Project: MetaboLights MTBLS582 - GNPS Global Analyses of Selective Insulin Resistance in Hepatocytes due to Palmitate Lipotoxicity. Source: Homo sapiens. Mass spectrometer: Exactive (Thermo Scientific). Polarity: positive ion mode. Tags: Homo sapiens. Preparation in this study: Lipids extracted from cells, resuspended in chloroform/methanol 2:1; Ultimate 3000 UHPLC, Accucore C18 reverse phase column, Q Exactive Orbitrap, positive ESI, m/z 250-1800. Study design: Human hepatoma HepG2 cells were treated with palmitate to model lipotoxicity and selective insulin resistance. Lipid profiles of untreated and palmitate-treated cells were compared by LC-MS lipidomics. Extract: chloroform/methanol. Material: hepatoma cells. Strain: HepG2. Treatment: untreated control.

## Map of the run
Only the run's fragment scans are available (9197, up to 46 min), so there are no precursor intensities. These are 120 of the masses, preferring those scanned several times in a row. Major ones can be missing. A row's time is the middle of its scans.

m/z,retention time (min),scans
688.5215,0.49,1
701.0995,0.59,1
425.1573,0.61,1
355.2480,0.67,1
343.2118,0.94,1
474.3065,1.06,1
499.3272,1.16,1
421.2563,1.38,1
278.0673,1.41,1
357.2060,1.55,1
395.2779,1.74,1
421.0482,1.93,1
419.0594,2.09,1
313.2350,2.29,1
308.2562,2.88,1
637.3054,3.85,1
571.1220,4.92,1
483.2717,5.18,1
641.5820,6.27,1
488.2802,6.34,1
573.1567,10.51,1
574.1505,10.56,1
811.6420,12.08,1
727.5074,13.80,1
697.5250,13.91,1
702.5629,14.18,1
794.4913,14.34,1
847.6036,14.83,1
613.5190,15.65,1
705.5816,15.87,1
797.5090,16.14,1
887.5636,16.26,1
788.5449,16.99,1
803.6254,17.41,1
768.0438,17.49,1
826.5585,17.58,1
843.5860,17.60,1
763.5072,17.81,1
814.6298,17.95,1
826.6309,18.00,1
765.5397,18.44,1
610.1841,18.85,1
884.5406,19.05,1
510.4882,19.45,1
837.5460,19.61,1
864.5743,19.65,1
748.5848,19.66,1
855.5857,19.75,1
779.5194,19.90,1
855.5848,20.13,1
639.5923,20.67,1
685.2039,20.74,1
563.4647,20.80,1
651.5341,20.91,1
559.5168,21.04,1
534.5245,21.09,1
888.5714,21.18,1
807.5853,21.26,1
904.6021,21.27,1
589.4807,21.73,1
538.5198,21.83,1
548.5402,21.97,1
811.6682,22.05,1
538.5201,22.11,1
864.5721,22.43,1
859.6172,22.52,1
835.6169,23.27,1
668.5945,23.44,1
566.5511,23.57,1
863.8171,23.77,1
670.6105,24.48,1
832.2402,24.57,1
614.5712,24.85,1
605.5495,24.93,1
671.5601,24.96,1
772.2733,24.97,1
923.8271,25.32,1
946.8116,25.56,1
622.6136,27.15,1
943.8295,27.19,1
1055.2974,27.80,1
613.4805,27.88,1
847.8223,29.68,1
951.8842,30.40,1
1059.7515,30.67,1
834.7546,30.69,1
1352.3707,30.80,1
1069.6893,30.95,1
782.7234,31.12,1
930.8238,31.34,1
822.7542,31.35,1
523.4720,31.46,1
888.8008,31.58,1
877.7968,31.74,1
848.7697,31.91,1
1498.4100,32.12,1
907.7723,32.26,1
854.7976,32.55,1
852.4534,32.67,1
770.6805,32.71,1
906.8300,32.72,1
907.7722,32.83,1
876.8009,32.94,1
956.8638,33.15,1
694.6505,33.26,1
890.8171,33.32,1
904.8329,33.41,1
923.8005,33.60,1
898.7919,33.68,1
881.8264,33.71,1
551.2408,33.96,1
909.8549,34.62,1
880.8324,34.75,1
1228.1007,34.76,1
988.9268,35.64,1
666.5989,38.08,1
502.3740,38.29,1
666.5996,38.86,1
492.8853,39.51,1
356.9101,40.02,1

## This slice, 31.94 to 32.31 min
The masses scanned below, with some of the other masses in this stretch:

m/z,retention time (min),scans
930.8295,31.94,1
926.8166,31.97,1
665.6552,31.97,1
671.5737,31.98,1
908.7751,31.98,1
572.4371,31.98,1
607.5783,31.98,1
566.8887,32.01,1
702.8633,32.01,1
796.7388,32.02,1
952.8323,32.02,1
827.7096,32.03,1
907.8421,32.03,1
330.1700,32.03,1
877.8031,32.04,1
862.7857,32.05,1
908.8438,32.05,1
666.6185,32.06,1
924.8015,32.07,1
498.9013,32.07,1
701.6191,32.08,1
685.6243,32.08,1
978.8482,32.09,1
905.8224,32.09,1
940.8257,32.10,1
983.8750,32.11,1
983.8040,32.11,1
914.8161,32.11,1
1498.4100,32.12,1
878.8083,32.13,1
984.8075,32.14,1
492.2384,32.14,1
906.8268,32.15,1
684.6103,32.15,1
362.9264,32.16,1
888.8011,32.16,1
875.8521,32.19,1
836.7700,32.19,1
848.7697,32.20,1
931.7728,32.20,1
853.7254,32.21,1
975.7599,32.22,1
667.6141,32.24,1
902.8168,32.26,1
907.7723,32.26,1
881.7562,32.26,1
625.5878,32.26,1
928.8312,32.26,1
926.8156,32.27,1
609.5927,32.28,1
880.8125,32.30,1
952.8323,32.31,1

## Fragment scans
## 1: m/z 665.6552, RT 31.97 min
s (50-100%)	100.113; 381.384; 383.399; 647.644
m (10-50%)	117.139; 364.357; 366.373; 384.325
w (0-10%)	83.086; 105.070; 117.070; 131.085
Peaks explained: 366.373 C24H48NO+, 131.085 C10H11+, 117.139 C6H17N2+, 100.113 C6H14N+. Likely formula C42H84N2O3 ([M+H]+, ion C42H85N2O3+).

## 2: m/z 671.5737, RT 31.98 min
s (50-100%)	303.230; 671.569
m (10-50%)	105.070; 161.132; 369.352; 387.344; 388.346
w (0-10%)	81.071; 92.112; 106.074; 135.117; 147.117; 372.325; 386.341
By mass alone: 135.117 C10H15+, 105.070 C8H9+.

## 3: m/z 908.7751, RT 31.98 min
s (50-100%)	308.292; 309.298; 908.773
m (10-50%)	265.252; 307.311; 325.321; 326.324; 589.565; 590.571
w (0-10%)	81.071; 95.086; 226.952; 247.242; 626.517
By mass alone: 95.086 C7H11+, 81.071 C6H9+.

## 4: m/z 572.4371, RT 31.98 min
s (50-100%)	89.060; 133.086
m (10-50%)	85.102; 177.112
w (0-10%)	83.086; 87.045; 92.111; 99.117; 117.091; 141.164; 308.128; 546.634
Assigned product ions: 177.112 C8H17O4+, 133.086 C6H13O3+, 89.060 C4H9O2+, 85.102 C6H13+. [M+NH4]+ of C28H58O10; a weak lead is CCCCCCCCCCOCCOCCOCCOCCOCCOCCOCCOCCOCCO or something close to it.
Ranked candidates for C28H58O10 [M+NH4]+: CCCCCCCCCCOCCOCCOCCOCCOCCOCCOCCOCCOCCO: 32%; CC(C)CCCCCCCOCCOCCOCCOCCOCCOCCOCCOCCOCCO: 4%; none of these: 64%

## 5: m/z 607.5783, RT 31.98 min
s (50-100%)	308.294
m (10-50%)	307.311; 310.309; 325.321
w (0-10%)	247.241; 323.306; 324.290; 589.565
Likely formula C38H74N2O3 ([M+H]+, ion C38H75N2O3+).

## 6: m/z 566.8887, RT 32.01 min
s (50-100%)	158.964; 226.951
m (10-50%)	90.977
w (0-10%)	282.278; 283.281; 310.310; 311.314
Likely salt cluster ion.

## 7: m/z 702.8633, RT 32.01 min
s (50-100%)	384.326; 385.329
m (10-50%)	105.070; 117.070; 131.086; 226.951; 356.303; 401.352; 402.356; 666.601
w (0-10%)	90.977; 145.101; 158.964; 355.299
By mass alone: 131.086 C10H11+, 117.070 C9H9+, 105.070 C8H9+.

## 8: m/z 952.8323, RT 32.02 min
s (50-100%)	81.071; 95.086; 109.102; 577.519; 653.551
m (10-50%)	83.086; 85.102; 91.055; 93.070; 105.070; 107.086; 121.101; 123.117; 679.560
Assigned product ions: 109.102 C8H13+, 95.086 C7H11+, 83.086 C6H11+, 81.071 C6H9+. Likely formula C61H106O6 ([M+NH4]+, ion C61H110NO6+). Likely class: Glycerolipids.

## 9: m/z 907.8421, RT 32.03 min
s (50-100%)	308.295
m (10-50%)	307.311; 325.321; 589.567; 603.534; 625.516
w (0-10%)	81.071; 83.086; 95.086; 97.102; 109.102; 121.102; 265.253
By mass alone: 109.102 C8H13+, 95.086 C7H11+, 81.071 C6H9+.

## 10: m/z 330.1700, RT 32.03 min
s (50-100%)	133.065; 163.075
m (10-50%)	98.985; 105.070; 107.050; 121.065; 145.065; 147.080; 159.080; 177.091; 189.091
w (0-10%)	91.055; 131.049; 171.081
[M+NH4]+ of C19H20O4; a weak lead is c1cc(OCC2CO2)ccc1Cc1ccc(OCC2CO2)cc1 or something close to it. Likely class: Benzene and substituted derivatives.
Ranked candidates for C19H20O4 [M+NH4]+: c1cc(OCC2CO2)ccc1Cc1ccc(OCC2CO2)cc1: 18%; c1ccc(OCC2CO2)c(Cc2ccccc2OCC2CO2)c1: 12%; c1ccc(OCC2CO2)c(Cc2ccc(OCC3CO3)cc2)c1: 7%; none of these: 63%

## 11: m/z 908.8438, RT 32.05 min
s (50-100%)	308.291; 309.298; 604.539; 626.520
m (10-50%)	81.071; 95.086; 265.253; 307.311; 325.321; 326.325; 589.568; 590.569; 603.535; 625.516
By mass alone: 95.086 C7H11+, 81.071 C6H9+.

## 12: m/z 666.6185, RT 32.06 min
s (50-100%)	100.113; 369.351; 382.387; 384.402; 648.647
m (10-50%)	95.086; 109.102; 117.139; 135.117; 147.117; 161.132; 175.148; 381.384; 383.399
Ion formula probably C45H80NO2+.

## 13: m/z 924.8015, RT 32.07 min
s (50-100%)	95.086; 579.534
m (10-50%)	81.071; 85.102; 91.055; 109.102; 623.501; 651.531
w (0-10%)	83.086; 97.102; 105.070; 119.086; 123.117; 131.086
Ion formula C59H106NO6+; adduct and structure open. Likely class: Glycerolipids.

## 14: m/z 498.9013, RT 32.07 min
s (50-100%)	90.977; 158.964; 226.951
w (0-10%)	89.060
Likely salt cluster ion.

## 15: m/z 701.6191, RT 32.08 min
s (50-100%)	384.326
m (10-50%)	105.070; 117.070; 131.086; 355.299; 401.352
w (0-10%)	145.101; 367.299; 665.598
Ion formula probably C44H81N2O4+.
Ranked candidates for C44H80N2O4 [M+H]+: CCCCCCC(O)CCCCCCCCCCC(=O)NCc1cccc(CNC(=O)CCCCCCCCCCC(O)CCCCCC)c1: 42%; none of these: 58%

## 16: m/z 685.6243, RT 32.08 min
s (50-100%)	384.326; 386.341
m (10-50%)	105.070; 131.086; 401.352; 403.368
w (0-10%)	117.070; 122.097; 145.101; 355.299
Assigned ions: 131.086 C10H11+, 105.070 C8H9+. Likely formula C44H80N2O3 ([M+H]+, ion C44H81N2O3+).

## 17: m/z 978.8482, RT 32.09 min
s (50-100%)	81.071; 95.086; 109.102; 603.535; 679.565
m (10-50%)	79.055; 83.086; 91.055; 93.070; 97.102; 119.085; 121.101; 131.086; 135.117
[M+NH4]+ of TG 60:7, C63H108O6 (rule-based lipid annotation).

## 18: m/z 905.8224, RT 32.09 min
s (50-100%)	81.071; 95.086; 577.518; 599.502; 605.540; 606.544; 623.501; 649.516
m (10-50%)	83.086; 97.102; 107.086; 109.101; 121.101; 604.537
By mass alone: 109.101 C8H13+, 97.102 C7H13+, 95.086 C7H11+, 83.086 C6H11+, 81.071 C6H9+.

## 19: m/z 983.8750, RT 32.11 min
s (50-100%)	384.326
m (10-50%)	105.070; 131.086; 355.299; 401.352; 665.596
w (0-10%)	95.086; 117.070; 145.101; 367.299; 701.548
By mass alone: 131.086 C10H11+, 117.070 C9H9+, 105.070 C8H9+.

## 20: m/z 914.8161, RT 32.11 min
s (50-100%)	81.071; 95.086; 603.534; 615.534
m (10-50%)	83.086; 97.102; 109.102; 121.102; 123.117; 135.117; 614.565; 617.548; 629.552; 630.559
Level 3: TG 55:4 | C58H104O6 | [M+NH4]+. Sum composition; the individual chains are not resolved.

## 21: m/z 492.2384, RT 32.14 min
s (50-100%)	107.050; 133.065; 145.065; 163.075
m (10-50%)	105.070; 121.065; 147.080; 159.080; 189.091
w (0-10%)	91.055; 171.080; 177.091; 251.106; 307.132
Likely formula C29H30O6 ([M+NH4]+, ion C29H34NO6+).
Ranked candidates for C29H30O6 [M+NH4]+: c1ccc(OCC2CO2)c(Cc2cccc(Cc3ccccc3OCC3CO3)c2OCC2CO2)c1: 9%; CC(c1ccc(OCC2CO2)cc1)(c1ccc(OCC2CO2)cc1)c1ccc(OCC2CO2)cc1: 6%; c1cc(OCC2CO2)ccc1Cc1ccc(Cc2ccc(OCC3CO3)cc2)c(OCC2CO2)c1: 4%; none of these: 81%

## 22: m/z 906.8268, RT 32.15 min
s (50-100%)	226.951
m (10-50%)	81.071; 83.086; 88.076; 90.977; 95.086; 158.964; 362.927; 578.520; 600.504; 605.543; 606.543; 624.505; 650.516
By mass alone: 95.086 C7H11+, 88.076 C4H10NO+, 83.086 C6H11+, 81.071 C6H9+.

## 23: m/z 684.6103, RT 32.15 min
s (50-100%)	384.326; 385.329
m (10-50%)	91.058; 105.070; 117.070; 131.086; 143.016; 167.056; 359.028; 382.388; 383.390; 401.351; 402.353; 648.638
By mass alone: 131.086 C10H11+, 117.070 C9H9+, 105.070 C8H9+.

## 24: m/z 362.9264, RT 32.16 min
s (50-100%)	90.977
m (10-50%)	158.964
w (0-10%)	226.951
Likely salt cluster ion.

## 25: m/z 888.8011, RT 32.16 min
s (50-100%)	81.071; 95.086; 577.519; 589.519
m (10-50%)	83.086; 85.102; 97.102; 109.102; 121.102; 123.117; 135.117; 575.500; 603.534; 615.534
[M+NH4]+ of TG 53:3, C56H102O6 (rule-based lipid annotation).

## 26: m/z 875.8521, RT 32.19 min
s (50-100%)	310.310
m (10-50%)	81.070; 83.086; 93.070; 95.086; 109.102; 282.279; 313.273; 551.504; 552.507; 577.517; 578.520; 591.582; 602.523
By mass alone: 109.102 C8H13+, 95.086 C7H11+, 93.070 C7H9+, 83.086 C6H11+, 81.070 C6H9+.

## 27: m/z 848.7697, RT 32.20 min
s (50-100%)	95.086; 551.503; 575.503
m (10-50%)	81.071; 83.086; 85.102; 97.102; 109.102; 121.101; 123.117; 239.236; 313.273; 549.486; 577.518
Fragments: 109.102 C8H13+, 97.102 C7H13+, 95.086 C7H11+, 85.102 C6H13+, 83.086 C6H11+, 81.071 C6H9+. triacylglycerol; TG 50:2; C53H98O6; [M+NH4]+. Only the total of carbons and double bonds is known.

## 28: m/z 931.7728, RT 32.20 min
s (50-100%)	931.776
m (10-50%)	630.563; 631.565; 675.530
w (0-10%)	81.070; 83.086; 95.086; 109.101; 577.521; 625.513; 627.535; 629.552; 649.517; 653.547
Ion formula probably C59H104NaO6+.

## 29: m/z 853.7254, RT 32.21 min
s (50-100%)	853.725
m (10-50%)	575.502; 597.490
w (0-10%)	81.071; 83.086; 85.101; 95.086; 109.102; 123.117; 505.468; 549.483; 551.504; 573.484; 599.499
Elutes with scan 27, and the two masses fit one molecule, C53H98O6, as [M+NH4]+ there and [M+Na]+ here. So this ion is probably C53H98NaO6+.

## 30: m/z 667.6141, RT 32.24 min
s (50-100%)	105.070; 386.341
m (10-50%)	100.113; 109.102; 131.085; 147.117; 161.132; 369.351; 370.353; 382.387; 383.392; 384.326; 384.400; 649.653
By mass alone: 109.102 C8H13+, 105.070 C8H9+, 100.113 C6H14N+.

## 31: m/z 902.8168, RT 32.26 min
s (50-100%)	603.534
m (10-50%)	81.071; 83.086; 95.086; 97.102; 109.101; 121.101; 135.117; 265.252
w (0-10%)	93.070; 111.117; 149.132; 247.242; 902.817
Fragments: 95.086 C7H11+, 83.086 C6H11+, 81.071 C6H9+. triacylglycerol; TG 54:3; C57H104O6; [M+NH4]+.

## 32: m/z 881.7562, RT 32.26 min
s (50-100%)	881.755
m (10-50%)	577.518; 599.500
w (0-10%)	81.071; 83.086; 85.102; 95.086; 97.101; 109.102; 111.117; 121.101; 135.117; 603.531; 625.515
Ion formula C55H102NaO6+; adduct and structure open.

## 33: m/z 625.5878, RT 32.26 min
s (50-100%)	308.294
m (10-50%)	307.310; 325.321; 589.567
Ion formula C38H77N2O4+; adduct and structure open.

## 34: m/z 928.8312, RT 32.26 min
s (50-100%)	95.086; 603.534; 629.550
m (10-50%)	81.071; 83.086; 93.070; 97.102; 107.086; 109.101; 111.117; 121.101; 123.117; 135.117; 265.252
triacylglycerol; TG 56:4; C59H106O6; [M+NH4]+.

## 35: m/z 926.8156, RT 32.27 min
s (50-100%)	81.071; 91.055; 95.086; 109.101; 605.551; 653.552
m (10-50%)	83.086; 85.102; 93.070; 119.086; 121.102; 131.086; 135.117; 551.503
triacylglycerol; TG 56:5; C59H104O6; [M+NH4]+.

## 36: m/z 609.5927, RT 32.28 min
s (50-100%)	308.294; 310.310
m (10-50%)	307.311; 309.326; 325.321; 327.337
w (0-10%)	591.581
Ion formula C38H77N2O3+; adduct and structure open.

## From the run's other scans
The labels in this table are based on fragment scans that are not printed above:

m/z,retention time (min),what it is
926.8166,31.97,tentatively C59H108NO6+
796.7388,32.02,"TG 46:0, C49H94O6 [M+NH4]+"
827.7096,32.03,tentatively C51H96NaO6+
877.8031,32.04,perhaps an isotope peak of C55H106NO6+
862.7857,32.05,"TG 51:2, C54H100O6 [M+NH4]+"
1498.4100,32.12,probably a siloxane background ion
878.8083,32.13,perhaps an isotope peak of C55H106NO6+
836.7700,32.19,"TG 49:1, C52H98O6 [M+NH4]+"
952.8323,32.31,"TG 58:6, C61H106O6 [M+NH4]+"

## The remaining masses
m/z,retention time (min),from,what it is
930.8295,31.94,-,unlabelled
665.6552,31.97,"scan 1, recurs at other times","probably C42H84N2O3 [M+H]+ (perhaps background, or a peak's tail)"
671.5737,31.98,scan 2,unlabelled
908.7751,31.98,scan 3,unlabelled
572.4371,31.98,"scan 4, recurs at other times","tentatively CCCCCCCCCCOCCOCCOCCOCCOCCOCCOCCOCCOCCO or an isomer, C28H58O10 [M+NH4]+, usually a lab contaminant (perhaps background, or a peak's tail)"
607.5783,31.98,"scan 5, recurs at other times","probably C38H74N2O3 [M+H]+ (perhaps background, or a peak's tail)"
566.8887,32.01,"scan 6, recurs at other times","probably a salt cluster ion (perhaps background, or a peak's tail)"
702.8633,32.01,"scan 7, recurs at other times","unlabelled (perhaps background, or a peak's tail)"
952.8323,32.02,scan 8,probably C61H106O6 [M+NH4]+
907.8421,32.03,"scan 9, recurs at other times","unlabelled (perhaps background, or a peak's tail)"
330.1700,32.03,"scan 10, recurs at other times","tentatively c1cc(OCC2CO2)ccc1Cc1ccc(OCC2CO2)cc1 or an isomer, C19H20O4 [M+NH4]+, usually a lab contaminant (perhaps background, or a peak's tail)"
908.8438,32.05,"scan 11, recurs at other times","unlabelled (perhaps background, or a peak's tail)"
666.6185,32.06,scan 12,tentatively C45H80NO2+
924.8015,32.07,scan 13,C59H106NO6+
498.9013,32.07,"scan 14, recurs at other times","probably a salt cluster ion (perhaps background, or a peak's tail)"
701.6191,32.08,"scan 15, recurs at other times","tentatively C44H81N2O4+ (perhaps background, or a peak's tail)"
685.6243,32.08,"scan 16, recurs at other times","probably C44H80N2O3 [M+H]+ (perhaps background, or a peak's tail)"
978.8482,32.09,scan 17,"TG 60:7, C63H108O6 [M+NH4]+"
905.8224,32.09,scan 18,unlabelled
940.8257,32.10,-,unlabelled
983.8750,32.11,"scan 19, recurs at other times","unlabelled (perhaps background, or a peak's tail)"
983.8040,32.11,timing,probably [M+Na]+ of the molecule that gives 978.8482 (TG 60:7)
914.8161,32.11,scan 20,"TG 55:4, C58H104O6 [M+NH4]+"
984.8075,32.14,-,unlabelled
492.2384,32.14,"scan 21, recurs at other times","probably C29H30O6 [M+NH4]+ (perhaps background, or a peak's tail)"
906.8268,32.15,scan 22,unlabelled
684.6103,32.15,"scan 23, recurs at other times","unlabelled (perhaps background, or a peak's tail)"
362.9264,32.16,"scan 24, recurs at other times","probably a salt cluster ion (perhaps background, or a peak's tail)"
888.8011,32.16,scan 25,"TG 53:3, C56H102O6 [M+NH4]+"
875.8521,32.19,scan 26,unlabelled
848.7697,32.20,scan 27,"TG 50:2, C53H98O6 [M+NH4]+"
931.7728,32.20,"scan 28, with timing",probably [M+Na]+ of the molecule that gives 926.8156 (TG 56:5)
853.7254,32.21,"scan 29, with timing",probably [M+Na]+ of the molecule that gives 848.7697 (TG 50:2)
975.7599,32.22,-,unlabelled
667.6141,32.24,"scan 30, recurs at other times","unlabelled (perhaps background, or a peak's tail)"
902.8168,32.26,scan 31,"TG 54:3, C57H104O6 [M+NH4]+"
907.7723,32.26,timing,probably [M+Na]+ of the molecule that gives 902.8168 (TG 54:3)
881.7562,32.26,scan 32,C55H102NaO6+
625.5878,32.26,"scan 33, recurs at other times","probably C38H77N2O4+ (perhaps background, or a peak's tail)"
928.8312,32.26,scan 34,"TG 56:4, C59H106O6 [M+NH4]+"
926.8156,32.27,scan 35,"TG 56:5, C59H104O6 [M+NH4]+"
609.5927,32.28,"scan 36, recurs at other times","probably C38H77N2O3+ (perhaps background, or a peak's tail)"
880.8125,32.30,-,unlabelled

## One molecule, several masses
- At 32.09 min, 2 masses probably come from one molecule, TG 60:7 (C63H108O6): 978.8482 [M+NH4]+ and 983.8040 [M+Na]+.
- At 32.20 min, 2 masses probably come from one molecule, TG 50:2 (C53H98O6): 848.7697 [M+NH4]+ and 853.7254 [M+Na]+.
- At 32.26 min, 2 masses probably come from one molecule, TG 54:3 (C57H104O6): 902.8168 [M+NH4]+ and 907.7723 [M+Na]+.
- At 32.27 min, 2 masses probably come from one molecule, TG 56:5 (C59H104O6): 926.8156 [M+NH4]+ and 931.7728 [M+Na]+.